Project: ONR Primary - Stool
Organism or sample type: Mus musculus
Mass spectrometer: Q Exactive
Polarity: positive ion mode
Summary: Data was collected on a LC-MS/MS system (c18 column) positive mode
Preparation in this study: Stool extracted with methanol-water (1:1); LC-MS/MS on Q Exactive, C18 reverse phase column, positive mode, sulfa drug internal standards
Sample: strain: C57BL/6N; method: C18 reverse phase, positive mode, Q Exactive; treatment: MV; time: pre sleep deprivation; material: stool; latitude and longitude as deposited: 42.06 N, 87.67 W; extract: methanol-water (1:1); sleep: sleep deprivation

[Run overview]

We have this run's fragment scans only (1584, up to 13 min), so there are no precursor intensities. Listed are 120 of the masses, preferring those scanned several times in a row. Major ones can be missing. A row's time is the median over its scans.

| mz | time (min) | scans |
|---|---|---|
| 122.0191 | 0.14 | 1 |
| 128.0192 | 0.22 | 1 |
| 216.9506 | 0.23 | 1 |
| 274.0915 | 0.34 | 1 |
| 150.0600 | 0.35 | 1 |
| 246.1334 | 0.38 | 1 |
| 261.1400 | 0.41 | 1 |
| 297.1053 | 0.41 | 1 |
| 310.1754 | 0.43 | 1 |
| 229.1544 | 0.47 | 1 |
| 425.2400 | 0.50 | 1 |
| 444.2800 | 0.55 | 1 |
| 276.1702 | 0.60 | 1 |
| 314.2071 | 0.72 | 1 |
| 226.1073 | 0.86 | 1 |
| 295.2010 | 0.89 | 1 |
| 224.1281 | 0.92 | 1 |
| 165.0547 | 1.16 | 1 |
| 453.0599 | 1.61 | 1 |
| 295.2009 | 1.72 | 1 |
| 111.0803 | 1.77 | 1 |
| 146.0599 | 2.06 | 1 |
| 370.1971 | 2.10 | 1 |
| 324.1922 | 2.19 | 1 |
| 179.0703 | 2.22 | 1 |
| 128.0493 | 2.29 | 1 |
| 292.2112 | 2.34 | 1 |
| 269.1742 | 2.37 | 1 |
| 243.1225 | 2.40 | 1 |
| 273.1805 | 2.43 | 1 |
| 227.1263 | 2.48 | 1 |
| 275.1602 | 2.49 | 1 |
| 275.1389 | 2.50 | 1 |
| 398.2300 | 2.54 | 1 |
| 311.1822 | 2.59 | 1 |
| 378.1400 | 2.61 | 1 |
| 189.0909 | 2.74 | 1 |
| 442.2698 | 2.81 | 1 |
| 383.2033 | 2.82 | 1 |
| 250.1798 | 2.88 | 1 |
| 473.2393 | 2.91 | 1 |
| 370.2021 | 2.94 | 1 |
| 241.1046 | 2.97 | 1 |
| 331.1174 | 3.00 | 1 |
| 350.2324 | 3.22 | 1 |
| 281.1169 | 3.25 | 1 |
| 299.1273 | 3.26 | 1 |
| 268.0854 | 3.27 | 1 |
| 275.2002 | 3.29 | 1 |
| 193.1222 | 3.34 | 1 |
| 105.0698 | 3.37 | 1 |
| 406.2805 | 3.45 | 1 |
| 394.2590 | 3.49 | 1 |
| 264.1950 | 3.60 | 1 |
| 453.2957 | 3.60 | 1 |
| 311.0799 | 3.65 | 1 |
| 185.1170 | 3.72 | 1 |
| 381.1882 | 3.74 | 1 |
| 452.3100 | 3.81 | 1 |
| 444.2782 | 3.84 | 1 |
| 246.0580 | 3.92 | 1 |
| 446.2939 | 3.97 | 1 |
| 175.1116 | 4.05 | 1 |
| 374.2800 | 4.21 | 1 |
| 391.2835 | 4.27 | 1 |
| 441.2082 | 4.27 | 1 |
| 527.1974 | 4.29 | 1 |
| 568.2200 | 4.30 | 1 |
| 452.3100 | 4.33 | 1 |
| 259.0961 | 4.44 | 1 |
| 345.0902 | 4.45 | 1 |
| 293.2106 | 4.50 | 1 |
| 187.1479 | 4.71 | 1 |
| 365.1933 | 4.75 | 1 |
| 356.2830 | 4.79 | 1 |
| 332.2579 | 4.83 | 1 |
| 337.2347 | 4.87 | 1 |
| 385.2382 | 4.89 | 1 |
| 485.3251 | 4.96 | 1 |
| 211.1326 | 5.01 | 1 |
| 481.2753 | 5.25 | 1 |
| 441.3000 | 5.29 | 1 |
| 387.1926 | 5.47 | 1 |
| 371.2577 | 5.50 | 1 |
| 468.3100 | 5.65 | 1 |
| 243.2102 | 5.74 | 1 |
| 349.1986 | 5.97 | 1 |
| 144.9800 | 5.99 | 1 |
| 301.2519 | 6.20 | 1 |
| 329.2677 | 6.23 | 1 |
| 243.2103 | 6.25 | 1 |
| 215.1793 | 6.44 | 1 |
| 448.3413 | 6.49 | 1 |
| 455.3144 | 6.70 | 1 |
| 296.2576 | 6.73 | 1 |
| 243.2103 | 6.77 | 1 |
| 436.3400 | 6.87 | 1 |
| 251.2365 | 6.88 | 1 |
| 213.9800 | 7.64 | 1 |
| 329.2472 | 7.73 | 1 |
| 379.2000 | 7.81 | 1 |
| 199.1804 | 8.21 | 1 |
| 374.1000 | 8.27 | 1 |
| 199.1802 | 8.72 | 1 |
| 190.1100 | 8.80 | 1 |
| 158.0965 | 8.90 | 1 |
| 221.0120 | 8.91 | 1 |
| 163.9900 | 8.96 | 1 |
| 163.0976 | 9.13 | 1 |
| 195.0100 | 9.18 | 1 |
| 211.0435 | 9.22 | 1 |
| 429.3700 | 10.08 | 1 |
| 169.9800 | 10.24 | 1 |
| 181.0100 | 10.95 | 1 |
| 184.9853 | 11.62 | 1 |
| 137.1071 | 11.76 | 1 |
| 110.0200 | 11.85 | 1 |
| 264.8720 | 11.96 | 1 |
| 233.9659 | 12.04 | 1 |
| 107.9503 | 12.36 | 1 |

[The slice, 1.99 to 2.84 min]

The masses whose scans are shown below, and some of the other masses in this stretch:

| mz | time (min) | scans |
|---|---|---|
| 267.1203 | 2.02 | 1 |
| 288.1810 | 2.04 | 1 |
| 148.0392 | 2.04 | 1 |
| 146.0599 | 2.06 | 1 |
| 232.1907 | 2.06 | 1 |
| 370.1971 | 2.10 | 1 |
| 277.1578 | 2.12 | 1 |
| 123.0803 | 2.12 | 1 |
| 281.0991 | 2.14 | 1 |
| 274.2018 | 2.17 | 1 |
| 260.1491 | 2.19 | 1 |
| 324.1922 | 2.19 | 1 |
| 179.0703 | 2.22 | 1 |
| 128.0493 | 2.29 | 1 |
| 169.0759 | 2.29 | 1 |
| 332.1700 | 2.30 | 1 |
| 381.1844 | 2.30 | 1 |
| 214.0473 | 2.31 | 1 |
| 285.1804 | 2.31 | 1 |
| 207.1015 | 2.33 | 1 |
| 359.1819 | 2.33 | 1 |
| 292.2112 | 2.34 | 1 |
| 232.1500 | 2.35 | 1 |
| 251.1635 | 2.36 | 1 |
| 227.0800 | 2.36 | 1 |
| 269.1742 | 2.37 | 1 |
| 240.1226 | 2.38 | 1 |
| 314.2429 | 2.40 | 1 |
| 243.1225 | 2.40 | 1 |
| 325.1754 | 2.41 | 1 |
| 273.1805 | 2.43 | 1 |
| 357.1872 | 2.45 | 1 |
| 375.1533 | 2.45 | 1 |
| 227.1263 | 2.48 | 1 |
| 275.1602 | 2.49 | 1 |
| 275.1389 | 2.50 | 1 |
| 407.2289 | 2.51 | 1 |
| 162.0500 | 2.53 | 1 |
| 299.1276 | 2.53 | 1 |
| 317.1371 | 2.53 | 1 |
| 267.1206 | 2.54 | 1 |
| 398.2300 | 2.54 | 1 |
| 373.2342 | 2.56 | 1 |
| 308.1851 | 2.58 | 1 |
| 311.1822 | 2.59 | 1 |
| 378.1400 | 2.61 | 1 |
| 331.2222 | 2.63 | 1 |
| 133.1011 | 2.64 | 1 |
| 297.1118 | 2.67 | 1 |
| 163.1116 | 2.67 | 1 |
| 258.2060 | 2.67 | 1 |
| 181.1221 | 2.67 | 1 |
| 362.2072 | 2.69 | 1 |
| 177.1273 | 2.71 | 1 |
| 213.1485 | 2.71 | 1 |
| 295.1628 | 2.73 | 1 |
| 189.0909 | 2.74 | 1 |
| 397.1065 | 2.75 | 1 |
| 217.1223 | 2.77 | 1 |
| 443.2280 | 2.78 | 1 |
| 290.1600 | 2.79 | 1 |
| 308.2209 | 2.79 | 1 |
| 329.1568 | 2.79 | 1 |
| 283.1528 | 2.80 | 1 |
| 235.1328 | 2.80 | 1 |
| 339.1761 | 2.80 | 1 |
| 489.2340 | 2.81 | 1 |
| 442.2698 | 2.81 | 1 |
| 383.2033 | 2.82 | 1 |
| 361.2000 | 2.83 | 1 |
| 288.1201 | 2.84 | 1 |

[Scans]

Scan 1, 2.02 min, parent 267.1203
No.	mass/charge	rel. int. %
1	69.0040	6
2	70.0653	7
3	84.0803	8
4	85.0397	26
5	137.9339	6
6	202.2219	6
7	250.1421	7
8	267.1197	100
By mass alone: 85.0397 C3H5N2O+, 84.0803 C5H10N+, 70.0653 C4H8N+.

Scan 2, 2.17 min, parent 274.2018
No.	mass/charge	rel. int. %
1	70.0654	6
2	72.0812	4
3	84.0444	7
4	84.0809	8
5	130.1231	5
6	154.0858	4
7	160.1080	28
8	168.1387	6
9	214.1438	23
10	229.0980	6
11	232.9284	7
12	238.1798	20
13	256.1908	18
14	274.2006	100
Losses from the precursor: H2O to 256.1908, 2 H2O to 238.1798. By mass alone: 168.1387 C10H18NO+, 130.1231 C7H16NO+, 84.0809 C5H10N+, 84.0444 C4H6NO+, 72.0812 C4H10N+, 70.0654 C4H8N+.

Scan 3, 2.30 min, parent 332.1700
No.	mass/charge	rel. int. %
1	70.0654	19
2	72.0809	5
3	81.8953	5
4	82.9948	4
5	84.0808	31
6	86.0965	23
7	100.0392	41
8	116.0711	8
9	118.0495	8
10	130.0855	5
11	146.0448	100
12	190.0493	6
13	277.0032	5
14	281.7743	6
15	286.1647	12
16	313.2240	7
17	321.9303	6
C15H26NO7+; most likely C15H25NO7 as [M+H]+. No structure assigned. Confidence 0.87. Likely class: Carboxylic acids and derivatives.
Peak assignments: 70.0654 = C4H8N+ | 72.0809 = C4H10N+ | 84.0808 = C5H10N+ | 86.0965 = C5H12N+ | 100.0392 = C4H6NO2+ | 116.0711 = C5H10NO2+ | 118.0495 = C4H8NO3+ | 130.0855 = C6H12NO2+ | 146.0448 = C5H8NO4+ (C10H18O3 lost) | 286.1647 = C14H24NO5+ (CH2O2 lost)

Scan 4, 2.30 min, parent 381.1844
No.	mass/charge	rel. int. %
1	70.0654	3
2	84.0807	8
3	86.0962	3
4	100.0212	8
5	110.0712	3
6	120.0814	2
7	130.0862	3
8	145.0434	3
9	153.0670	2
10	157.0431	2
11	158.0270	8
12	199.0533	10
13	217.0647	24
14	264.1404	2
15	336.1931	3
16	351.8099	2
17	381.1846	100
By mass alone: 130.0862 C6H12NO2+, 110.0712 C5H8N3+, 86.0962 C5H12N+, 84.0807 C5H10N+, 70.0654 C4H8N+.

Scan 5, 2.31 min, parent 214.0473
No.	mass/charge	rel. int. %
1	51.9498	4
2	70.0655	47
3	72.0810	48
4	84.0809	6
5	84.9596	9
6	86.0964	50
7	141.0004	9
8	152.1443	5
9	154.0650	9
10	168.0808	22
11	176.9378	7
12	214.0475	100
Best ion formula, uncertain: C10H9NNaO3+. Another ion of the same compound would help confirm this.

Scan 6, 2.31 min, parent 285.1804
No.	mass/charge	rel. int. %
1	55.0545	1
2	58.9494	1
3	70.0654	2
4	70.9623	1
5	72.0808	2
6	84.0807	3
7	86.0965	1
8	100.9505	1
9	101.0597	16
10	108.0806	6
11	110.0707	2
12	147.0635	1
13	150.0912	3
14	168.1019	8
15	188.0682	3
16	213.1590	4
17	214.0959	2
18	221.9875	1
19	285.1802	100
Best ion formula, uncertain: C14H25N2O4+. Confidence 0.58.
Possible structures for C14H24N2O4 [M+H]+ (probability): O=C(O)CCCCN=CCCC=NCCCCC(=O)O (in silico) (0.13) | not listed (0.87)
Peak assignments: 55.0545 = C4H7+ | 70.0654 = C4H8N+ | 72.0808 = C4H10N+ | 84.0807 = C5H10N+ | 86.0965 = C5H12N+ (C9H13NO4 lost) | 101.0597 = C5H9O2+ (C9H16N2O2 lost) | 108.0806 = C7H10N+ (C7H15NO4 lost) | 150.0912 = C9H12NO+ (C5H13NO3 lost) | 168.1019 = C9H14NO2+ (C5H11NO2 lost) | 213.1590 = C11H21N2O2+ (C3H4O2 lost) | 285.1802 = C14H25N2O4+ (precursor)

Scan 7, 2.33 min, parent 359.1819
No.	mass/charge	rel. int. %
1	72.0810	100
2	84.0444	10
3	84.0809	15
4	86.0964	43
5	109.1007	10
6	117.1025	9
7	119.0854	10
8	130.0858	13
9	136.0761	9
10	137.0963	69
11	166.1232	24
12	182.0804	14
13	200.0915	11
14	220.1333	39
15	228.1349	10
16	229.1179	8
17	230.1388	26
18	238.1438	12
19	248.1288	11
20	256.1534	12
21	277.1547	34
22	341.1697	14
Formula candidates: C16H27N2O7+, score 0.62; C17H23N6O3+, score 0.15. The first would be C16H26N2O7 as [M+H]+. Assuming C16H27N2O7+: assigned ions: 341.1697 C16H25N2O6+, 277.1547 C15H21N2O3+, 256.1534 C13H22NO4+, 248.1288 C14H18NO3+, 238.1438 C13H20NO3+, 230.1388 C11H20NO4+, 229.1179 C10H17N2O4+, 220.1333 C13H18NO2+, 200.0915 C9H14NO4+, 182.0804 C9H12NO3+, 166.1232 C10H16NO+, 137.0963 C9H13O+, 136.0761 C8H10NO+, 130.0858 C6H12NO2+, 119.0854 C9H11+, 117.1025 C5H13N2O+, 109.1007 C8H13+, 86.0964 C5H12N+, 84.0809 C5H10N+, 84.0444 C4H6NO+, 72.0810 C4H10N+. Losses from the precursor: C5H7NO3 to 230.1388.

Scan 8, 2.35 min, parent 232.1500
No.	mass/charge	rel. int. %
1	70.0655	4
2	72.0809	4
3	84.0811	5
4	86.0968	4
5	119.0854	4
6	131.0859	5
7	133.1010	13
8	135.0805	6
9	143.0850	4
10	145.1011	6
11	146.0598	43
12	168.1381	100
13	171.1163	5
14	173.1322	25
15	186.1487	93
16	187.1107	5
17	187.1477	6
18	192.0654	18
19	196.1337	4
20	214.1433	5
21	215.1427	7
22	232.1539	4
No confident match or formula.

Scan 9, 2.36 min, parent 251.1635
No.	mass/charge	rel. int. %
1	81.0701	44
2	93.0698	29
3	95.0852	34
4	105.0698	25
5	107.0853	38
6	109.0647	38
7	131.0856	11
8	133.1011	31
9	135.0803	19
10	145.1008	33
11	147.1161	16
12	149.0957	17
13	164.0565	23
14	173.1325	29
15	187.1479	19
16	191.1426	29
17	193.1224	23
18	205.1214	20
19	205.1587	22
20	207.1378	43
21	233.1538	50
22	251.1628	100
Losses from the precursor: H2O to 233.1538, CH2O2 to 205.1587, C2H6O to 205.1214, C2H4O2 to 191.1426. By mass alone: 173.1325 C13H17+, 149.0957 C10H13O+, 147.1161 C11H15+, 145.1008 C11H13+, 135.0803 C9H11O+, 133.1011 C10H13+, 131.0856 C10H11+, 109.0647 C7H9O+, 107.0853 C8H11+, 105.0698 C8H9+, 95.0852 C7H11+, 93.0698 C7H9+, 81.0701 C6H9+.

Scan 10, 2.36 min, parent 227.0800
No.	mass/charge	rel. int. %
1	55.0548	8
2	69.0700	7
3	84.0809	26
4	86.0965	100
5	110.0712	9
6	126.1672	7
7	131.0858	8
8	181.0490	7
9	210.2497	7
Formula candidates: C8H12ClN6+, score 0.23. By mass alone: 131.0858 C10H11+, 110.0712 C5H8N3+, 86.0965 C5H12N+, 84.0809 C5H10N+, 69.0700 C5H9+, 55.0548 C4H7+.

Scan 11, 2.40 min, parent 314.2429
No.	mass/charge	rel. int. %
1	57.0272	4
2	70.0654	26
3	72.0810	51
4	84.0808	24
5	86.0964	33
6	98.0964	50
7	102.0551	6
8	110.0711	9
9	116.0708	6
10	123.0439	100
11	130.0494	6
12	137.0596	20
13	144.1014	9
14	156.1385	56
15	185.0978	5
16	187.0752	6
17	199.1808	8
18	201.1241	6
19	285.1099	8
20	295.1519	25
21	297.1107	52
By mass alone: 156.1385 C9H18NO+, 130.0494 C5H8NO3+, 116.0708 C5H10NO2+, 110.0711 C5H8N3+, 102.0551 C4H8NO2+, 98.0964 C6H12N+, 86.0964 C5H12N+, 84.0808 C5H10N+, 72.0810 C4H10N+, 70.0654 C4H8N+.

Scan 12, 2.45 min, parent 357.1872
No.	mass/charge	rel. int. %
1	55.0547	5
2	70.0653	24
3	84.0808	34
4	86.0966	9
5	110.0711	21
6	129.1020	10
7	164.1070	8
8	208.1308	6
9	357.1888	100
Formula candidates: C14H25N6O5+, score 0.47. By mass alone: 129.1020 C6H13N2O+, 110.0711 C5H8N3+, 86.0966 C5H12N+, 84.0808 C5H10N+, 70.0653 C4H8N+, 55.0547 C4H7+.

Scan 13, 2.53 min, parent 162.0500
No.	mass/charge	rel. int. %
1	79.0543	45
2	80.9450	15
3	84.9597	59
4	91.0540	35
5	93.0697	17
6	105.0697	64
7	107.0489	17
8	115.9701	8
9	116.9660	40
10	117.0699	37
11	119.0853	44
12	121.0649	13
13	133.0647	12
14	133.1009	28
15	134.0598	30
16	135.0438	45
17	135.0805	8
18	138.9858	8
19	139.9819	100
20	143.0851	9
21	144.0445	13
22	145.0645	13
By mass alone: 117.0699 C9H9+, 91.0540 C7H7+.

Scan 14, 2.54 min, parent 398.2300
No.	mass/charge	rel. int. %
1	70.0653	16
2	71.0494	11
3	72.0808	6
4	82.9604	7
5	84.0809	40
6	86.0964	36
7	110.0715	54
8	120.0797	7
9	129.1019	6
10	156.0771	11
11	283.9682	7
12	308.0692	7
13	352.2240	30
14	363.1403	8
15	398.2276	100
Best ion formula, uncertain: C19H32N3O6+. Confidence 0.69.
Peak assignments: 70.0653 = C4H8N+ | 71.0494 = C4H7O+ | 72.0808 = C4H10N+ | 84.0809 = C5H10N+ | 86.0964 = C5H12N+ | 110.0715 = C5H8N3+ | 120.0797 = C8H10N+ | 129.1019 = C6H13N2O+ | 156.0771 = C6H10N3O2+ | 352.2240 = C18H30N3O4+ (CH2O2 lost) | 398.2276 = C19H32N3O6+ (precursor)

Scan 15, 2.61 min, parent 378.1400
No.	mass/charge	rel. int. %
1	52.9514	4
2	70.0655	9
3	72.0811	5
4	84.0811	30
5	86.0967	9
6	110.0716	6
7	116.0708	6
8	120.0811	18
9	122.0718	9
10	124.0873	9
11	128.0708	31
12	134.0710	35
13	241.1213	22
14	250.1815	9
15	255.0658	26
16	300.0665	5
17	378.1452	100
Formula candidates: C16H20N5O6+, score 0.47. By mass alone: 134.0710 C7H8N3+, 128.0708 C6H10NO2+, 120.0811 C8H10N+, 116.0708 C5H10NO2+, 86.0967 C5H12N+, 84.0811 C5H10N+, 72.0811 C4H10N+, 70.0655 C4H8N+.

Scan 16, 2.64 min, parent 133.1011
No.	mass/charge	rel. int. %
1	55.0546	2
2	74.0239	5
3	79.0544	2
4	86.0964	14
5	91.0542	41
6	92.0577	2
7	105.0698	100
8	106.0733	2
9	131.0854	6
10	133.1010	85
Losses from the precursor: C2H4 to 105.0698, C3H6 to 91.0542. By mass alone: 131.0854 C10H11+, 105.0698 C8H9+, 91.0542 C7H7+.

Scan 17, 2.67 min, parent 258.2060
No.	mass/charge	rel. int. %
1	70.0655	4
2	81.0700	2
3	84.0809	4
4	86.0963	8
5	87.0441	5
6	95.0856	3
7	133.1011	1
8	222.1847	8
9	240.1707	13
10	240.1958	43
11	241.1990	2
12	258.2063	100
C14H28NO3+; most likely C14H27NO3 as [M+H]+. No structure assigned. Confidence 0.72.
Possible structures for C14H27NO3 [M+H]+ (probability): CC1NC(CCCCCCCC(=O)O)CCC1O (0.13) | not listed (0.87)
Peak assignments: 70.0655 = C4H8N+ (C10H20O3 lost) | 81.0700 = C6H9+ (C8H19NO3 lost) | 84.0809 = C5H10N+ (C9H18O3 lost) | 86.0963 = C5H12N+ (C9H16O3 lost) | 87.0441 = C4H7O2+ (C10H21NO lost) | 95.0856 = C7H11+ (C7H17NO3 lost) | 222.1847 = C14H24NO+ (2 H2O lost) | 240.1958 = C14H26NO2+ (H2O lost) | 258.2063 = C14H28NO3+ (precursor)

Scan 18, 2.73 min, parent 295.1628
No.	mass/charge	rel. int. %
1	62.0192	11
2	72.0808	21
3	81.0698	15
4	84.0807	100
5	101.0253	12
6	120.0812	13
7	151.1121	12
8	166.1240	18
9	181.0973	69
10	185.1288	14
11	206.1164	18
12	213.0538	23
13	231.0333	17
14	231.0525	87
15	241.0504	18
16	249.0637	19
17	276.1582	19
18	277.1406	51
By mass alone: 151.1121 C10H15O+, 84.0807 C5H10N+, 81.0698 C6H9+, 72.0808 C4H10N+.

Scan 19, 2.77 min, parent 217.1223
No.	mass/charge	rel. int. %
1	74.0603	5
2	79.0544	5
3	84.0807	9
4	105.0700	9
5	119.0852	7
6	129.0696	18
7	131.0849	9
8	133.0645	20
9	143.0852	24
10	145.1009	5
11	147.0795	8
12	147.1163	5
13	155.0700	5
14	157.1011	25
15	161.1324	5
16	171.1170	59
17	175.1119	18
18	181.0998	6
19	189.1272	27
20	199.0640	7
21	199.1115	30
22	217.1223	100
Losses from the precursor: H2O to 199.1115, CO to 189.1272, CH2O2 to 171.1170, C2H4O2 to 157.1011. By mass alone: 171.1170 C13H15+, 161.1324 C12H17+, 157.1011 C12H13+, 147.1163 C11H15+, 145.1009 C11H13+, 143.0852 C11H11+, 131.0849 C10H11+, 129.0696 C10H9+, 119.0852 C9H11+, 105.0700 C8H9+, 84.0807 C5H10N+, 79.0544 C6H7+.

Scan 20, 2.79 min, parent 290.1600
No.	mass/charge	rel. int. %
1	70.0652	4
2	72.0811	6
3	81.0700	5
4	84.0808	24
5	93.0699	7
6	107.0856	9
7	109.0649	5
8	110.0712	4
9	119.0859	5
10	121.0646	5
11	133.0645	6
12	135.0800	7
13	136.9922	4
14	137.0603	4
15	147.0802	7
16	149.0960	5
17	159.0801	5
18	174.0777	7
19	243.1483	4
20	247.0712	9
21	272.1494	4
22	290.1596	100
Best ion formula, uncertain: C14H20N5O2+. This scan alone may not settle the call. Confidence 0.77.
Peak assignments: 70.0652 = C4H8N+ | 72.0811 = C4H10N+ | 81.0700 = C6H9+ | 84.0808 = C5H10N+ | 93.0699 = C7H9+ (C7H11N5O2 lost) | 107.0856 = C8H11+ (C6H9N5O2 lost) | 109.0649 = C7H9O+ (C7H11N5O lost) | 110.0712 = C5H8N3+ (C9H12N2O2 lost) | 119.0859 = C9H11+ (C5H9N5O2 lost) | 121.0646 = C8H9O+ (C6H11N5O lost) | 133.0645 = C9H9O+ (C5H11N5O lost) | 135.0800 = C9H11O+ (C5H9N5O lost) | 137.0603 = C8H9O2+ (C6H11N5 lost) | 147.0802 = C10H11O+ (C4H9N5O lost) | 149.0960 = C10H13O+ (C4H7N5O lost) | 159.0801 = C11H11O+ (C3H9N5O lost) | 174.0777 = C8H8N5+ (C6H12O2 lost) | 243.1483 = C13H17N5+• | 272.1494 = C14H18N5O+ (H2O lost) | 290.1596 = C14H20N5O2+ (precursor)

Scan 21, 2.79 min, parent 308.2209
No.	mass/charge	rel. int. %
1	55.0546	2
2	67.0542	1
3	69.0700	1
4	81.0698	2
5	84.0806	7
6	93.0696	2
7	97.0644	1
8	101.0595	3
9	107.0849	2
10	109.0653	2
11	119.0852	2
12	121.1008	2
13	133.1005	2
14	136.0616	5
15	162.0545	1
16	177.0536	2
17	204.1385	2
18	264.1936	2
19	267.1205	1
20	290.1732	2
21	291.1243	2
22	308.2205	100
Best ion formula, uncertain: C18H30NO3+. Confidence 0.53.
Peak assignments: 55.0546 = C4H7+ | 67.0542 = C5H7+ | 69.0700 = C5H9+ | 81.0698 = C6H9+ | 84.0806 = C5H10N+ | 93.0696 = C7H9+ | 97.0644 = C6H9O+ | 101.0595 = C5H9O2+ | 107.0849 = C8H11+ | 109.0653 = C7H9O+ (C11H21NO2 lost) | 119.0852 = C9H11+ (C9H19NO3 lost) | 121.1008 = C9H13+ (C9H17NO3 lost) | 133.1005 = C10H13+ (C8H17NO3 lost) | 162.0545 = C9H8NO2+ | 204.1385 = C13H18NO+ (C5H12O2 lost) | 308.2205 = C18H30NO3+ (precursor)

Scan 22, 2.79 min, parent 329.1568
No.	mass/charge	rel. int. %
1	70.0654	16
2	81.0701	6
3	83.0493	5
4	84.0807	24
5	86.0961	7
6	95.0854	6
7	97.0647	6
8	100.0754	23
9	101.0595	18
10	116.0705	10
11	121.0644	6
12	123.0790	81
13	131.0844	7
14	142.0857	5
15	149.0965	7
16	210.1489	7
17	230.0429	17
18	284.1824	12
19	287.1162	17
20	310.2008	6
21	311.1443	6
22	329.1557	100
By mass alone: 149.0965 C10H13O+, 121.0644 C8H9O+, 116.0705 C5H10NO2+, 101.0595 C5H9O2+, 100.0754 C5H10NO+, 97.0647 C6H9O+, 95.0854 C7H11+, 86.0961 C5H12N+, 84.0807 C5H10N+, 83.0493 C5H7O+, 81.0701 C6H9+, 70.0654 C4H8N+.

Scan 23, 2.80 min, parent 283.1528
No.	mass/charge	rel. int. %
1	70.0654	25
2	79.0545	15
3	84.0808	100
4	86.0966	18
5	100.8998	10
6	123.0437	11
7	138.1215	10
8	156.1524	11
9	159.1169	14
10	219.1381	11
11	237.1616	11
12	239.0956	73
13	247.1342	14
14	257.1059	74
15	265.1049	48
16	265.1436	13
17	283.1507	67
Losses from the precursor: CH2O2 + H2O to 219.1381. By mass alone: 159.1169 C12H15+, 123.0437 C7H7O2+, 86.0966 C5H12N+, 84.0808 C5H10N+, 79.0545 C6H7+, 70.0654 C4H8N+.

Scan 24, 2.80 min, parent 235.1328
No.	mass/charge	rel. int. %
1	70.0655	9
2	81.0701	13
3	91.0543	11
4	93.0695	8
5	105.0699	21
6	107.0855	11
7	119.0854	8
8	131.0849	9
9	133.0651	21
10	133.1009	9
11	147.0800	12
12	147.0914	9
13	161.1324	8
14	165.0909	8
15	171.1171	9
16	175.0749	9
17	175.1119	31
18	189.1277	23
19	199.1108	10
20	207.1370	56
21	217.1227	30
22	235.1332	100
Losses from the precursor: H2O to 217.1227, CO to 207.1370, CH2O2 to 189.1277, C2H4O2 to 175.1119. By mass alone: 171.1171 C13H15+, 161.1324 C12H17+, 133.1009 C10H13+, 131.0849 C10H11+, 119.0854 C9H11+, 107.0855 C8H11+, 105.0699 C8H9+, 93.0695 C7H9+, 91.0543 C7H7+, 81.0701 C6H9+, 70.0655 C4H8N+.

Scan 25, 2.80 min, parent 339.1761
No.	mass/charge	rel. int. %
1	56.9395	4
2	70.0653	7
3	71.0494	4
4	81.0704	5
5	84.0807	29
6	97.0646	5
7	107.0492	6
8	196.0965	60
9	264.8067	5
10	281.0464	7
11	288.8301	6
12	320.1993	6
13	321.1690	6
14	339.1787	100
Formula candidates: C13H27N2O8+, score 0.86. The first would be C13H26N2O8 as [M+H]+. Assuming C13H27N2O8+: assigned ions: 196.0965 C10H14NO3+, 107.0492 C7H7O+, 97.0646 C6H9O+, 84.0807 C5H10N+, 81.0704 C6H9+, 71.0494 C4H7O+, 70.0653 C4H8N+.

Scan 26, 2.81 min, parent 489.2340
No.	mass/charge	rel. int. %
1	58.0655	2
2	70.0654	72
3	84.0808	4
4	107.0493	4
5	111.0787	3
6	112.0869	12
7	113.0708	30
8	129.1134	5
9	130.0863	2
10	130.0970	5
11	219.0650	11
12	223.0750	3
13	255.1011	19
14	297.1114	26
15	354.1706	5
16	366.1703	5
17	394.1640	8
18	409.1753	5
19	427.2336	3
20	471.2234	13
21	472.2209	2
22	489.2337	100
Formula candidates: C24H33N4O7+, score 0.63. The first would be C24H32N4O7 as [M+H]+. Assuming C24H33N4O7+: peaks explained: 471.2234 C24H31N4O6+, 409.1753 C23H25N2O5+, 394.1640 C23H24NO5+, 366.1703 C22H24NO4+, 354.1706 C21H24NO4+, 297.1114 C18H17O4+, 255.1011 C16H15O3+, 219.0650 C12H11O4+, 130.0970 C5H12N3O+, 129.1134 C5H13N4+, 113.0708 C5H9N2O+, 112.0869 C5H10N3+, 107.0493 C7H7O+, 84.0808 C5H10N+, 70.0654 C4H8N+. Losses from the precursor: H2O to 471.2234.

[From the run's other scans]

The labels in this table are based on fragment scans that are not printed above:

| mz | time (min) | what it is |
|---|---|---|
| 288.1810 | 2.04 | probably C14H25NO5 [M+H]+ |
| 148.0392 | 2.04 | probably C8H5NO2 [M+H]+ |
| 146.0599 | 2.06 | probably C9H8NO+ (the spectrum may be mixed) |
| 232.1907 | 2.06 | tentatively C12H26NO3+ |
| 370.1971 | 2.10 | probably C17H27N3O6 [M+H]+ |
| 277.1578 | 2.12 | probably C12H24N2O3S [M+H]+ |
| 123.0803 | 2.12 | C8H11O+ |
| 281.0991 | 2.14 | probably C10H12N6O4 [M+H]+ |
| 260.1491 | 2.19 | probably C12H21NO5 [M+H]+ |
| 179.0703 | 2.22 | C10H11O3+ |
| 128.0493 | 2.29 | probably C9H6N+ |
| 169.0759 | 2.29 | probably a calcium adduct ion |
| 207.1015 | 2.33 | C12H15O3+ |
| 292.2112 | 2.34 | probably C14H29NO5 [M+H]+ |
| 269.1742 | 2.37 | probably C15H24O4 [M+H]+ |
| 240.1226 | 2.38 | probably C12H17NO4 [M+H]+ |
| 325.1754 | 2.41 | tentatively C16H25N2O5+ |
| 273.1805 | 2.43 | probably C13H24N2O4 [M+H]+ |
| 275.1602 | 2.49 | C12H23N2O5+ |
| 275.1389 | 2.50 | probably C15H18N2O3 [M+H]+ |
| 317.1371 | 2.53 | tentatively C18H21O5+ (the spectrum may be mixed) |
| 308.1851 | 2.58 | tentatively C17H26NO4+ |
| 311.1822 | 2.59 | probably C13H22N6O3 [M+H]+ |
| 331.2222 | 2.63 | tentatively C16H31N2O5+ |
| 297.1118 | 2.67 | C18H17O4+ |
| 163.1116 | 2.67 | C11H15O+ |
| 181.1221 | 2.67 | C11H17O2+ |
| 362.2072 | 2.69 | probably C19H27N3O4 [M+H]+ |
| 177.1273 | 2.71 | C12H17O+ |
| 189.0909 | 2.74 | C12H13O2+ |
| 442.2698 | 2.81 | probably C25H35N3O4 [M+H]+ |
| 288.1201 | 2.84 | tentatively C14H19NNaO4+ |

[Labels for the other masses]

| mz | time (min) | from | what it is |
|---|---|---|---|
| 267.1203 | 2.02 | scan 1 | unassigned |
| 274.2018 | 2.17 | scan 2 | unassigned |
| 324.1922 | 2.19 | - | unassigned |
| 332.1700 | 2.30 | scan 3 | probably C15H25NO7 [M+H]+ |
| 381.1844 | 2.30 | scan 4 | unassigned |
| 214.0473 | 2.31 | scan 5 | tentatively C10H9NNaO3+ |
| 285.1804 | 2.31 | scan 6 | tentatively C14H25N2O4+ |
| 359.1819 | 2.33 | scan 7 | unassigned |
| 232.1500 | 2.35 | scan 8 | unassigned |
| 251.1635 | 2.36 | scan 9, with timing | probably [M+H-H2O]+ of the molecule that gives 269.1742 (C15H24O4) |
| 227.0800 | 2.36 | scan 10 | unassigned |
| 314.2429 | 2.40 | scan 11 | unassigned |
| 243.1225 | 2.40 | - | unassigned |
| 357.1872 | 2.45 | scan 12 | unassigned |
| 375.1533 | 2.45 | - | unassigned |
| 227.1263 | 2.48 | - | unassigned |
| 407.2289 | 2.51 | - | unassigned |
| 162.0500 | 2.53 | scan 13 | unassigned |
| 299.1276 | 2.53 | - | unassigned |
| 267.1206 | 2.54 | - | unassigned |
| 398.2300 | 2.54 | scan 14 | tentatively C19H32N3O6+ |
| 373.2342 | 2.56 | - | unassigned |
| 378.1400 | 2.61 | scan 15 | unassigned |
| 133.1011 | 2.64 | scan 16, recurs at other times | unassigned (perhaps background, or a peak's tail) |
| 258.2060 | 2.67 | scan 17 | probably C14H27NO3 [M+H]+ |
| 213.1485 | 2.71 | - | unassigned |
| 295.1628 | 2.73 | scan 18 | unassigned |
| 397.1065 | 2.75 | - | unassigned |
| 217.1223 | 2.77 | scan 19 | unassigned |
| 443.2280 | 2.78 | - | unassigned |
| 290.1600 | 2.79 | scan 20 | tentatively C14H20N5O2+ |
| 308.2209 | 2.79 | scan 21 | tentatively C18H30NO3+ |
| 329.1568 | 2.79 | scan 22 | unassigned |
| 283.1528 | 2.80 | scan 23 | unassigned |
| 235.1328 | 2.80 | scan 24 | unassigned |
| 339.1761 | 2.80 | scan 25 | unassigned |
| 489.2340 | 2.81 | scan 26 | unassigned |
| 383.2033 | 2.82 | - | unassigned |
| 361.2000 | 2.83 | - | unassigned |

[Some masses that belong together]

- At 2.37 min, 2 masses probably come from one molecule, C15H24O4: 269.1742 [M+H]+ and 251.1635 [M+H-H2O]+.